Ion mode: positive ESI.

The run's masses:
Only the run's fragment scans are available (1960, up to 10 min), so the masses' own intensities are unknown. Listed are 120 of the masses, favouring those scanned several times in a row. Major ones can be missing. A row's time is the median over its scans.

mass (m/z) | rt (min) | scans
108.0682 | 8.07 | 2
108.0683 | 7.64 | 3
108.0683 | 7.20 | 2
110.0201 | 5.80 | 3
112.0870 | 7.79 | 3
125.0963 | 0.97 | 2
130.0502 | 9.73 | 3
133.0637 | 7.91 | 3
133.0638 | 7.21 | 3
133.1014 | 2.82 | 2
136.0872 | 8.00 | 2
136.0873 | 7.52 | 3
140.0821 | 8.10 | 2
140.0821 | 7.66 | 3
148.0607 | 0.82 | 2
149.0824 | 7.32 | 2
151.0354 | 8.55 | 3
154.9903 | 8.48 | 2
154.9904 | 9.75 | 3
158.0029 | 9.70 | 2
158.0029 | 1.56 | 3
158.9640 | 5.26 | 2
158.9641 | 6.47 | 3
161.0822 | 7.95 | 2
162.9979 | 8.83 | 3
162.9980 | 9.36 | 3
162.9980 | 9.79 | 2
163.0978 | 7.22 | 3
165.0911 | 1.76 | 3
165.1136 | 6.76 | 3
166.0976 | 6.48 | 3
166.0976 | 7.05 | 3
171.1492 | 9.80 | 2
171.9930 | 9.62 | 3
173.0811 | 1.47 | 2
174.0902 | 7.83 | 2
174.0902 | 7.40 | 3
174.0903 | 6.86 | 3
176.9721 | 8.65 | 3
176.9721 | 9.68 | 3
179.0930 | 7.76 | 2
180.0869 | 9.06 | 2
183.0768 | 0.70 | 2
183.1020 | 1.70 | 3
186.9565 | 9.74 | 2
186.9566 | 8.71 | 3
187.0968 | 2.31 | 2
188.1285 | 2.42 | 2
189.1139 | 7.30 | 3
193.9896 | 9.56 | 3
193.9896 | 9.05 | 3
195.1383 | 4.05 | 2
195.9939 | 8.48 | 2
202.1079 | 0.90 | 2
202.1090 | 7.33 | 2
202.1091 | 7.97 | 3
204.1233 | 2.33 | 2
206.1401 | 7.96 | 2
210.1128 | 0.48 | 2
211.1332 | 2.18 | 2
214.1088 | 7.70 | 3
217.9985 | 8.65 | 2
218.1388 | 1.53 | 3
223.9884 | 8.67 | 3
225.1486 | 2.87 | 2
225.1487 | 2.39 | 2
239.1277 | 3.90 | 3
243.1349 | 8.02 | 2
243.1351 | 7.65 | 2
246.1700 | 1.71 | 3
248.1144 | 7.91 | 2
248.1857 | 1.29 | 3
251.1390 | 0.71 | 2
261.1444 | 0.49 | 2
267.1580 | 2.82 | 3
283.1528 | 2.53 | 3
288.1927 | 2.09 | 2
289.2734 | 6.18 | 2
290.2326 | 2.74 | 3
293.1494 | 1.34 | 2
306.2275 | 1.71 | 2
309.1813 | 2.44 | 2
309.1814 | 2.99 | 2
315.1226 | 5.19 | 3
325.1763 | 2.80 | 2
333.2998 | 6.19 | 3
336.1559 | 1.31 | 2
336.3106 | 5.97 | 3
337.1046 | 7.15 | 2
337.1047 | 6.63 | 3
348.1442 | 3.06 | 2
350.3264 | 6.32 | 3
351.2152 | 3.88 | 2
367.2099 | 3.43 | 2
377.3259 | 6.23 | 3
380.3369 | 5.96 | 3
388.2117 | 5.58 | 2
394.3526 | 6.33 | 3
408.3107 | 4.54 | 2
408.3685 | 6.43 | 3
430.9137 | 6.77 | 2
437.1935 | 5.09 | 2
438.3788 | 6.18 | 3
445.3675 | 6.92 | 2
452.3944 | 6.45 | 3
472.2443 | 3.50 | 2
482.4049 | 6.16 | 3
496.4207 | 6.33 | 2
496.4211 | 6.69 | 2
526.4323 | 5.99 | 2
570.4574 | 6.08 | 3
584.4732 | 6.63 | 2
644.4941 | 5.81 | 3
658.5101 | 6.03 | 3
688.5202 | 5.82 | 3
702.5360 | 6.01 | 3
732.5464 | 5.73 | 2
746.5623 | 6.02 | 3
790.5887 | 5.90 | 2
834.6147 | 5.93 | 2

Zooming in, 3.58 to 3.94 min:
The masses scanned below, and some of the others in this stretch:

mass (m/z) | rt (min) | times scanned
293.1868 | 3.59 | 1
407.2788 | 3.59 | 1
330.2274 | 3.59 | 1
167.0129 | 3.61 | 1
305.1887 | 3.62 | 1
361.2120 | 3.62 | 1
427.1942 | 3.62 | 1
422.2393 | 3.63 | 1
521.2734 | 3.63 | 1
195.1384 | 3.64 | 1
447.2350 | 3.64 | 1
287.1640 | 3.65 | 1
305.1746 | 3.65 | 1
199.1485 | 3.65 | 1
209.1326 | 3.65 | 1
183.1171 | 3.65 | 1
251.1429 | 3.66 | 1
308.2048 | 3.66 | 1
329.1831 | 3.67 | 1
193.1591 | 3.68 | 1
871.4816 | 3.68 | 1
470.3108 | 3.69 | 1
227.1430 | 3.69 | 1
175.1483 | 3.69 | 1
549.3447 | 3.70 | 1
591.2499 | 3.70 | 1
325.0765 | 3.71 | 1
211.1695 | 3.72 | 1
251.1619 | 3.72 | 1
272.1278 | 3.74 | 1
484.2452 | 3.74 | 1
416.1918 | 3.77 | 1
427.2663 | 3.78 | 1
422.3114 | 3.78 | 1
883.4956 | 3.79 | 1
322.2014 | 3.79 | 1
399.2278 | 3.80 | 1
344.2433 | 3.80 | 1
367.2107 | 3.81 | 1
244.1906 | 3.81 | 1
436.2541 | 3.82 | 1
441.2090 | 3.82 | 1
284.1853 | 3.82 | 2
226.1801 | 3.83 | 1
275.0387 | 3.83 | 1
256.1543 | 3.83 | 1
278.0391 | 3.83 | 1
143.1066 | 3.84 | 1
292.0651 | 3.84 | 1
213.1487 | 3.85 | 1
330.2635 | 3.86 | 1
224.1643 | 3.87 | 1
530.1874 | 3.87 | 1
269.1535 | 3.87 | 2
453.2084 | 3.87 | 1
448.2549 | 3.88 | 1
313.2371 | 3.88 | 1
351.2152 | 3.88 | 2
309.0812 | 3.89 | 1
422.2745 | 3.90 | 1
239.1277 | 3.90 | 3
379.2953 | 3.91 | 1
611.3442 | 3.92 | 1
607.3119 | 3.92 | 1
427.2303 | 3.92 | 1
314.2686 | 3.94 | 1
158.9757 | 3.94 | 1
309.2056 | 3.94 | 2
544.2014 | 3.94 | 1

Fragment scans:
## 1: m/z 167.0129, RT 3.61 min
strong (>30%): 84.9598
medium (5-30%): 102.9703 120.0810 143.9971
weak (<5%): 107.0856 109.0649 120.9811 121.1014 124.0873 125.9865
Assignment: Reads as inorganic or metal-containing ion. (p = 0.80)

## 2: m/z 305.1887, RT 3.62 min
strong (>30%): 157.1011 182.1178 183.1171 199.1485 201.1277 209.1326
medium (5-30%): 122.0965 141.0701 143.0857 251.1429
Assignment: Low-mass fragments fit 157.1011 C12H13+, 143.0857 C11H11+, 141.0701 C11H9+. No formula scored well. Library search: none.

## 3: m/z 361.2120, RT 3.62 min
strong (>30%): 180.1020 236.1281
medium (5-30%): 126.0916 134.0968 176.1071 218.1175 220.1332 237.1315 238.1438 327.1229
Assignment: Tentative composition C20H29N2O4+. This scan alone may not settle the call. (p = 0.68).
Fragment ions: 238.1438: C13H20NO3+; 236.1281: C13H18NO3+; 220.1332: C13H18NO2+; 218.1175: C13H16NO2+; 180.1020: C10H14NO2+; 176.1071: C11H14NO+; 134.0968: C9H12N+; 126.0916: C7H12NO+

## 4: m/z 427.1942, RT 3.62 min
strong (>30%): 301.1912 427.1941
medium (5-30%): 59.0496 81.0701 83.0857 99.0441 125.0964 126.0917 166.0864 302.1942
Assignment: Low-mass fragments fit 126.0917 C7H12NO+, 125.0964 C8H13O+, 99.0441 C5H7O2+, 83.0857 C6H11+, 81.0701 C6H9+, 59.0496 C3H7O+. No formula scored well. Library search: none.

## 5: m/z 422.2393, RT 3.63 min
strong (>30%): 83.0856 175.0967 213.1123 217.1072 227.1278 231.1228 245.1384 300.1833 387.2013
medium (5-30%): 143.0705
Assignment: Tentative composition C19H36NO9+.
Fragment ions: 387.2013: C19H31O8+ loss of H2O + NH3; 245.1384: C12H21O5+; 231.1228: C11H19O5+; 227.1278: C12H19O4+; 217.1072: C10H17O5+; 213.1123: C11H17O4+; 175.0967: C8H15O4+; 143.0705: C7H11O3+; 83.0856: C6H11+

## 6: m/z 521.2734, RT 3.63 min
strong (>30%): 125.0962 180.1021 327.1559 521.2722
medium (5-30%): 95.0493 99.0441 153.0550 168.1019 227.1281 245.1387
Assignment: Low-mass fragments fit 153.0550 C8H9O3+, 125.0962 C8H13O+, 99.0441 C5H7O2+, 95.0493 C6H7O+. No formula scored well. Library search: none.

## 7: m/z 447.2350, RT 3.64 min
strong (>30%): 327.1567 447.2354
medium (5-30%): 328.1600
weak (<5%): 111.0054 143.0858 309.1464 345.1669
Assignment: Tentatively pravastatin, CCC(C)C(=O)OC1CC(O)C=C2C=CC(C)C(CCC(O)CC(O)CC(=O)O)C21 (C23H36O7, [M+Na]+). (p = 0.65).
Fragment ions: 447.2354: precursor; 327.1567: C18H24NaO4+; 143.0858: C11H11+
Possible structures for C23H36O7 [M+Na]+ (probability): 65% pravastatin, CCC(C)C(=O)OC1CC(O)C=C2C=CC(C)C(CCC(O)CC(O)CC(=O)O)C21; 12% CCC(C)C(=O)OC1CC=CC2=CC(O)C(C)C(CCC(O)CC(O)CC(=O)O)C21; 4% CCC(O)CC(O)C(C(=O)O)C1C(C)C=CC2=CC(O)CC(OC(=O)C(C)CC)C21; 3% CCC(C)C(=O)OC1(O)CC(O)C=C2C=CC(C)C(CCCCC(O)CC(=O)O)C21; 16% something else

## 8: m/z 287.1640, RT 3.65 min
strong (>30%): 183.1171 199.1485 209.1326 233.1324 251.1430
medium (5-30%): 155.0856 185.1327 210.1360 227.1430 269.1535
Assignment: Ion formula C18H23O3+; adduct and structure open. (p = 1.00).
Fragment ions: 269.1535: C18H21O2+ loss of H2O; 251.1430: C18H19O+ loss of 2 H2O; 233.1324: C18H17+ loss of 3 H2O; 227.1430: C16H19O+ loss of C2H4O2; 209.1326: C16H17+ loss of C2H6O3; 199.1485: C15H19+ loss of C3H4O3; 185.1327: C14H17+; 183.1171: C14H15+; 155.0856: C12H11+

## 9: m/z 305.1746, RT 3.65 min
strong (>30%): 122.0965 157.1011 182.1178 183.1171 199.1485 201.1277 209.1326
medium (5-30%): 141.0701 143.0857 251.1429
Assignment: Ion formula C18H25O4+; adduct and structure open. (p = 0.99).
Fragment ions: 251.1429: C18H19O+ loss of 3 H2O; 209.1326: C16H17+; 201.1277: C14H17O+; 199.1485: C15H19+; 183.1171: C14H15+; 157.1011: C12H13+; 143.0857: C11H11+; 141.0701: C11H9+

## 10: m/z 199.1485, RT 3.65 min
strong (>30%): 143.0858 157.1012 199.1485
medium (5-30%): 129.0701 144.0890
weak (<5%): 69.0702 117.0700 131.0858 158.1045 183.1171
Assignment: Ion formula C15H19+; adduct and structure open. (p = 1.00).
Fragment ions: 199.1485: precursor; 157.1012: C12H13+ loss of C3H6; 143.0858: C11H11+ loss of C4H8; 131.0858: C10H11+ loss of C5H8; 129.0701: C10H9+ loss of C5H10; 117.0700: C9H9+ loss of C6H10; 69.0702: C5H9+

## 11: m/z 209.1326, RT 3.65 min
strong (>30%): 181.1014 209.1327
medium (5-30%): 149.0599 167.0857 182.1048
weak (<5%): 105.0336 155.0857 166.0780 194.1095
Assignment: Ion formula C16H17+; adduct and structure open. (p = 0.99).
Fragment ions: 209.1327: precursor; 181.1014: C14H13+ loss of C2H4; 167.0857: C13H11+ loss of C3H6

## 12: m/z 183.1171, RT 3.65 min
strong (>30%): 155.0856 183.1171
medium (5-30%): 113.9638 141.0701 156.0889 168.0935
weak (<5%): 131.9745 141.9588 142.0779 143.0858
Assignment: Ion formula C14H15+; adduct and structure open. (p = 0.99).
Fragment ions: 183.1171: precursor; 155.0856: C12H11+ loss of C2H4; 141.0701: C11H9+ loss of C3H6

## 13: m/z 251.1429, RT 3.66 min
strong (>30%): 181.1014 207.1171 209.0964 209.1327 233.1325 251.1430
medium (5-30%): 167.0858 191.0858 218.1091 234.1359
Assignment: Ion formula C18H19O+; adduct and structure open. (p = 0.99).
Fragment ions: 251.1430: precursor; 233.1325: C18H17+ loss of H2O; 218.1091: C17H14+•; 209.1327: C16H17+ loss of C2H2O; 209.0964: C15H13O+ loss of C3H6; 207.1171: C16H15+ loss of C2H4O; 191.0858: C15H11+ loss of C3H8O; 181.1014: C14H13+ loss of C4H6O; 167.0858: C13H11+ loss of C5H8O

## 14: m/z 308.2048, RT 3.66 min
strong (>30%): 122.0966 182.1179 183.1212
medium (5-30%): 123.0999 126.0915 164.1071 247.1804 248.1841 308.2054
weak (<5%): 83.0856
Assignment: Low-mass fragments fit 164.1071 C10H14NO+, 126.0915 C7H12NO+, 122.0966 C8H12N+. No formula scored well. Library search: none.

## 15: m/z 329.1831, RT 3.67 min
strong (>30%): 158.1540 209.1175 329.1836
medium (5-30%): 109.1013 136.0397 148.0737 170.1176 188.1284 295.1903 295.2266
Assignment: Tentative composition C17H26N2NaO3+. This scan alone may not settle the call. (p = 0.71).
Fragment ions: 329.1836: precursor; 209.1175: C12H17O3+; 188.1284: C9H18NO3+; 170.1176: C9H16NO2+; 158.1540: C9H20NO+; 148.0737: C7H11NNaO+; 136.0397: C7H6NO2+; 109.1013: C8H13+

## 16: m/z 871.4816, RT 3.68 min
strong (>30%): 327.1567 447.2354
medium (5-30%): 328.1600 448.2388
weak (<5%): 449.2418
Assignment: Elutes with scan 7, and the two masses fit one molecule, C23H36O7, as [M+Na]+ there and [2M+Na]+ here. The ion is then C46H72NaO14+.
Fragment ions: 447.2354: C23H36NaO7+; 327.1567: C18H24NaO4+

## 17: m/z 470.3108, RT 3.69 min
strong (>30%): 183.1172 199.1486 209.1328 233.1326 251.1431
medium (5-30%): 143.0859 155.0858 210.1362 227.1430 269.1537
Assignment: Ion C25H44NO7+, likely [M+NH4]+ of C25H40O7; structure open. (p = 0.96).
Fragment ions: 251.1431: C18H19O+; 233.1326: C18H17+; 227.1430: C16H19O+; 209.1328: C16H17+; 199.1486: C15H19+; 183.1172: C14H15+; 155.0858: C12H11+; 143.0859: C11H11+
Possible structures for C25H40O7 [M+NH4]+ (probability): 4% CCCC(C)(C)C(=O)OC1CC(O)C=C2C=CC(C)C(CCC(O)CC(O)CC(=O)O)C21; 4% CCC(C)C(=O)OC1CC(O)C=C2C=CC(C)C(CCC(CC(O)CC(=O)OC)OC)C21; 3% CCOC(=O)CC(O)CC(O)CCC1C(C)C=CC2=CC(O)CC(OC(=O)C(C)CC)C21 (in silico); 89% something else

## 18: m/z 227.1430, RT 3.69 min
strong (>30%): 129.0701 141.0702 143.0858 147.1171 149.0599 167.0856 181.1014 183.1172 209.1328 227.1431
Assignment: Ion formula C16H19O+; adduct and structure open. (p = 1.00).
Fragment ions: 227.1431: precursor; 209.1328: C16H17+ loss of H2O; 183.1172: C14H15+ loss of C2H4O; 181.1014: C14H13+ loss of C2H6O; 167.0856: C13H11+ loss of C3H8O; 147.1171: C11H15+ loss of C5H4O; 143.0858: C11H11+ loss of C5H8O; 141.0702: C11H9+ loss of C5H10O; 129.0701: C10H9+ loss of C6H10O

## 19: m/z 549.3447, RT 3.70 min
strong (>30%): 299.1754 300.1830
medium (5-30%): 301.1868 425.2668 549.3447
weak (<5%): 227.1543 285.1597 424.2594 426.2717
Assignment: Ion C32H45N4O4+, likely [M+H]+ of C32H44N4O4; structure open. (p = 0.86). Class: Tetrapyrroles and derivatives. This scan alone may not settle the call.
Fragment ions: 549.3447: precursor; 424.2594: C25H34N3O3+; 300.1830: C18H24N2O2+•; 299.1754: C18H23N2O2+

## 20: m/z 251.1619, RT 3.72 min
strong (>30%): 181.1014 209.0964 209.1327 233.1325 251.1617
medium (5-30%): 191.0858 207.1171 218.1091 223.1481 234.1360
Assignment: Tentative composition C13H24NaO3+. This scan alone may not settle the call. Some main peaks are unassigned, so the spectrum may be mixed.

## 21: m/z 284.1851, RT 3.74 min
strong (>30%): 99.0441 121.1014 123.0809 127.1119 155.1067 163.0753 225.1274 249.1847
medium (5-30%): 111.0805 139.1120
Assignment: Ion C15H26NO4+, likely [M+NH4]+ of C15H22O4; structure open. (p = 0.94). Class: Benzene and substituted derivatives.
Fragment ions: 155.1067: C9H15O2+; 139.1120: C9H15O+; 127.1119: C8H15O+; 123.0809: C8H11O+; 121.1014: C9H13+; 111.0805: C7H11O+; 99.0441: C5H7O2+

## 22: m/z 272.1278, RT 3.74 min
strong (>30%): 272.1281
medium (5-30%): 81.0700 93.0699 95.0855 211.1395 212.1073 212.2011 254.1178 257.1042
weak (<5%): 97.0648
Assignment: Tentative composition C16H18NO3+. (p = 0.81).
Fragment ions: 272.1281: precursor; 257.1042: C15H15NO3+•; 254.1178: C16H16NO2+ loss of H2O; 212.1073: C14H14NO+ loss of C2H4O2; 97.0648: C6H9O+; 95.0855: C7H11+; 93.0699: C7H9+; 81.0700: C6H9+

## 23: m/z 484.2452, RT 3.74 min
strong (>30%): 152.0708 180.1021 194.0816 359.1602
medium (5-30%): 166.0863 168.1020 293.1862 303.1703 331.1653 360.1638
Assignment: Ion C26H34N3O6+, likely [M+H]+ of C26H33N3O6; structure open. (p = 0.81). Class: Tetrapyrroles and derivatives.
Fragment ions: 359.1602: C19H23N2O5+; 331.1653: C18H23N2O4+; 303.1703: C17H23N2O3+; 293.1862: C16H25N2O3+; 194.0816: C10H12NO3+; 180.1021: C10H14NO2+; 168.1020: C9H14NO2+; 166.0863: C9H12NO2+; 152.0708: C8H10NO2+

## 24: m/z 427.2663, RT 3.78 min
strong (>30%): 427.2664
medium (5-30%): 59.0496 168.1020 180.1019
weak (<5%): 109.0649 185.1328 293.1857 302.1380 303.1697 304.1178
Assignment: Ion formula C21H40NaO7+; adduct and structure open. (p = 0.95). Class: Fatty Acyls. This ion alone may not settle the call.
Fragment ions: 427.2664: precursor; 185.1328: C14H17+; 109.0649: C7H9O+; 59.0496: C3H7O+

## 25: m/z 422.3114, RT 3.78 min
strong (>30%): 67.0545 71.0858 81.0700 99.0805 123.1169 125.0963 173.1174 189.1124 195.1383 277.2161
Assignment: Probably MG 18:1;O3, C21H40O7, as [M+NH4]+. (p = 0.82).
Fragment ions: 277.2161: C18H29O2+; 195.1383: C12H19O2+; 189.1124: C9H17O4+; 173.1174: C9H17O3+; 125.0963: C8H13O+; 123.1169: C9H15+; 99.0805: C6H11O+; 81.0700: C6H9+; 71.0858: C5H11+; 67.0545: C5H7+

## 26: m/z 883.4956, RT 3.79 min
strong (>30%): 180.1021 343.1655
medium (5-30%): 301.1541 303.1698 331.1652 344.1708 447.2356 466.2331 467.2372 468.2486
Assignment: No formula scored well. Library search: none.

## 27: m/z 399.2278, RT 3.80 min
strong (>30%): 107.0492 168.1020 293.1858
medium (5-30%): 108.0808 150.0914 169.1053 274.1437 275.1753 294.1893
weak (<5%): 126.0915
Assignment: Ion C23H31N2O4+, likely [M+H]+ of C23H30N2O4; structure open. (p = 0.85).
Fragment ions: 293.1858: C16H25N2O3+; 275.1753: C16H23N2O2+; 274.1437: C16H20NO3+; 168.1020: C9H14NO2+; 150.0914: C9H12NO+; 108.0808: C7H10N+; 107.0492: C7H7O+

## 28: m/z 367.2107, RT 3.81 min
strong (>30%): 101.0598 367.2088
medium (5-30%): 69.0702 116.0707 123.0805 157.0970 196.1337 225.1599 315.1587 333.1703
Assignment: Tentative composition C18H32NaO6+. (p = 0.63).
Fragment ions: 367.2088: precursor; 123.0805: C8H11O+; 101.0598: C5H9O2+; 69.0702: C5H9+

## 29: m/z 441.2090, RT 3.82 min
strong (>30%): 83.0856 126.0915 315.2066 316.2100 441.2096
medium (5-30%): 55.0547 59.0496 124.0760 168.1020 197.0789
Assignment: Tentative composition C20H34NaO9+.

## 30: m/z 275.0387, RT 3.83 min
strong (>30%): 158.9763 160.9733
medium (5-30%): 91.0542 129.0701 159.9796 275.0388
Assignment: Tentative composition C16H13Cl2+. (p = 0.80).
Fragment ions: 275.0388: precursor; 158.9763: C7H5Cl2+; 129.0701: C10H9+; 91.0542: C7H7+

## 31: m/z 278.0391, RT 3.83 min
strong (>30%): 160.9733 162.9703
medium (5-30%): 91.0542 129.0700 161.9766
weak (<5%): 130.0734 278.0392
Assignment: Reads as inorganic or metal-containing ion. (p = 0.80)

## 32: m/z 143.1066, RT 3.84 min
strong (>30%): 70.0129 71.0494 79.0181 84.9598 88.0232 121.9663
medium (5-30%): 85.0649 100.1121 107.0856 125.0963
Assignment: Tentative composition C8H15O2+. Some main peaks are unassigned, so the spectrum may be mixed.

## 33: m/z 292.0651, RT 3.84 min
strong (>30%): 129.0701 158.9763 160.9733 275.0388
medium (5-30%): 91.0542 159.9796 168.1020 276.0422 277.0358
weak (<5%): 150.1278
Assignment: Ion formula C16H16Cl2N+; adduct and structure open. (p = 0.99). Class: Tetralins.
Fragment ions: 275.0388: C16H13Cl2+ loss of NH3; 158.9763: C7H5Cl2+; 129.0701: C10H9+; 91.0542: C7H7+

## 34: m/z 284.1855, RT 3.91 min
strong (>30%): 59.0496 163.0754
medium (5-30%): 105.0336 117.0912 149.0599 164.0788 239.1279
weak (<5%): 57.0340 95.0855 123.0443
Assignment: Tentative composition C15H26NO4+. Some main peaks are unassigned, so the spectrum may be mixed.

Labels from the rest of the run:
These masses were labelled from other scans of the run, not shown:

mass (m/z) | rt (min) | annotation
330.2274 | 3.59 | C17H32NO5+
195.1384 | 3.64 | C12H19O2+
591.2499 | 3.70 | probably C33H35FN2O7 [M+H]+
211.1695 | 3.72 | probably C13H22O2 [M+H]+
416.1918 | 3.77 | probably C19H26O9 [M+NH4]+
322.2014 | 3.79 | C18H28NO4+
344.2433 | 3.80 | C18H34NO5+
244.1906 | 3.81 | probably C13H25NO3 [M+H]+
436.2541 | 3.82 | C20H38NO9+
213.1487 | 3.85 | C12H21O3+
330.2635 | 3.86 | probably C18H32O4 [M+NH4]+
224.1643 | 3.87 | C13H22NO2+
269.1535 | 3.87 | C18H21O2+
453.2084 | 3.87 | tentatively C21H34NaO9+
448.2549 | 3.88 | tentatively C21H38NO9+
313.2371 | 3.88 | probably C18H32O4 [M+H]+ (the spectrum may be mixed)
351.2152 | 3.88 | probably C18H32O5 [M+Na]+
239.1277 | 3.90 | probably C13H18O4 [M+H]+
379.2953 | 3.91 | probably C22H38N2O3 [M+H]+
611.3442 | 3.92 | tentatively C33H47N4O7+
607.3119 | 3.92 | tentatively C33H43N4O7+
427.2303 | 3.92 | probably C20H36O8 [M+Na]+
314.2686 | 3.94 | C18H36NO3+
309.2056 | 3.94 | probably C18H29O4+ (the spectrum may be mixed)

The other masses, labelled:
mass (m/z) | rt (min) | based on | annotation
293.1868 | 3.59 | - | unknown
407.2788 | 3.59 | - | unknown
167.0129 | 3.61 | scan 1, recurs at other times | probably an inorganic or metal-containing ion (perhaps background, or a peak's tail)
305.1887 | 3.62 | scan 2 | unknown
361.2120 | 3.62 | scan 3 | tentatively C20H29N2O4+
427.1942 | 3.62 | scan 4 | unknown
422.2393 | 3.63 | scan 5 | tentatively C19H36NO9+
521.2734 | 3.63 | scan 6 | unknown
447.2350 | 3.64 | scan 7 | tentatively pravastatin, C23H36O7 [M+Na]+
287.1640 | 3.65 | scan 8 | C18H23O3+
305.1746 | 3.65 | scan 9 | C18H25O4+
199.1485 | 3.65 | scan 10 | C15H19+
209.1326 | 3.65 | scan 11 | C16H17+
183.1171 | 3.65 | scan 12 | C14H15+
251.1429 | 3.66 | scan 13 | C18H19O+
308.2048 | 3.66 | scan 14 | unknown
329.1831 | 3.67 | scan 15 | tentatively C17H26N2NaO3+
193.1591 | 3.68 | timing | probably [M+H-H2O]+ of the molecule that gives 211.1695 (C13H22O2)
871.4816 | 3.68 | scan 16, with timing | probably [2M+Na]+ of the molecule that gives 447.2350 (tentatively pravastatin)
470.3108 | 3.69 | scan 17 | probably C25H40O7 [M+NH4]+
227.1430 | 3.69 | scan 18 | C16H19O+
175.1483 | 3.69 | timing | probably [M+H-2H2O]+ of the molecule that gives 211.1695 (C13H22O2)
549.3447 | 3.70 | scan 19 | probably C32H44N4O4 [M+H]+
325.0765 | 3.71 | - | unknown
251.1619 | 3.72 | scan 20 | tentatively C13H24NaO3+ (the spectrum may be mixed)
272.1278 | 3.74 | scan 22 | tentatively C16H18NO3+
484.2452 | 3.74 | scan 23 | probably C26H33N3O6 [M+H]+
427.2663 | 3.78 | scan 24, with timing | probably [M+Na]+ of the molecule that gives 422.3114 (likely MG 18:1;O3)
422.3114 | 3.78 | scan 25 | likely MG 18:1;O3, C21H40O7 [M+NH4]+
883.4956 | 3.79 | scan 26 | unknown
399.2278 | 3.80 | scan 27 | probably C23H30N2O4 [M+H]+
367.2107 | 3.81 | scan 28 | tentatively C18H32NaO6+
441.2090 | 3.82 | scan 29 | tentatively C20H34NaO9+
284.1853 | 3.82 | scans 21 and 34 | probably C15H22O4 [M+NH4]+
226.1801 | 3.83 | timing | probably [M+H-H2O]+ of the molecule that gives 244.1906 (C13H25NO3)
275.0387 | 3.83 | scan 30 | tentatively C16H13Cl2+
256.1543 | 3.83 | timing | probably [M+NH4]+ of the molecule that gives 239.1277 (C13H18O4)
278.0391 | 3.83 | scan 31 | probably an inorganic or metal-containing ion
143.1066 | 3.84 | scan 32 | tentatively C8H15O2+ (the spectrum may be mixed)
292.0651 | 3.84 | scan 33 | C16H16Cl2N+
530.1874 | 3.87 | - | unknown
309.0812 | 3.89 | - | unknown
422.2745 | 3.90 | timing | probably [M+NH4]+ of the molecule that gives 427.2303 (C20H36O8)
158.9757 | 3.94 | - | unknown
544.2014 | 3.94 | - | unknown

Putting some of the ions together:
- At 3.64 min, 2 masses probably come from one molecule, tentatively pravastatin (C23H36O7): 447.2350 [M+Na]+ and 871.4816 [2M+Na]+.
- At 3.72 min, 3 masses probably come from one molecule, C13H22O2: 211.1695 [M+H]+, 193.1591 [M+H-H2O]+ and 175.1483 [M+H-2H2O]+.
- At 3.78 min, 2 masses probably come from one molecule, likely MG 18:1;O3 (C21H40O7): 422.3114 [M+NH4]+ and 427.2663 [M+Na]+.
- At 3.81 min, 2 masses probably come from one molecule, C13H25NO3: 244.1906 [M+H]+ and 226.1801 [M+H-H2O]+.
- At 3.90 min, 2 masses probably come from one molecule, C13H18O4: 239.1277 [M+H]+ and 256.1543 [M+NH4]+.
- At 3.92 min, 2 masses probably come from one molecule, C20H36O8: 427.2303 [M+Na]+ and 422.2745 [M+NH4]+.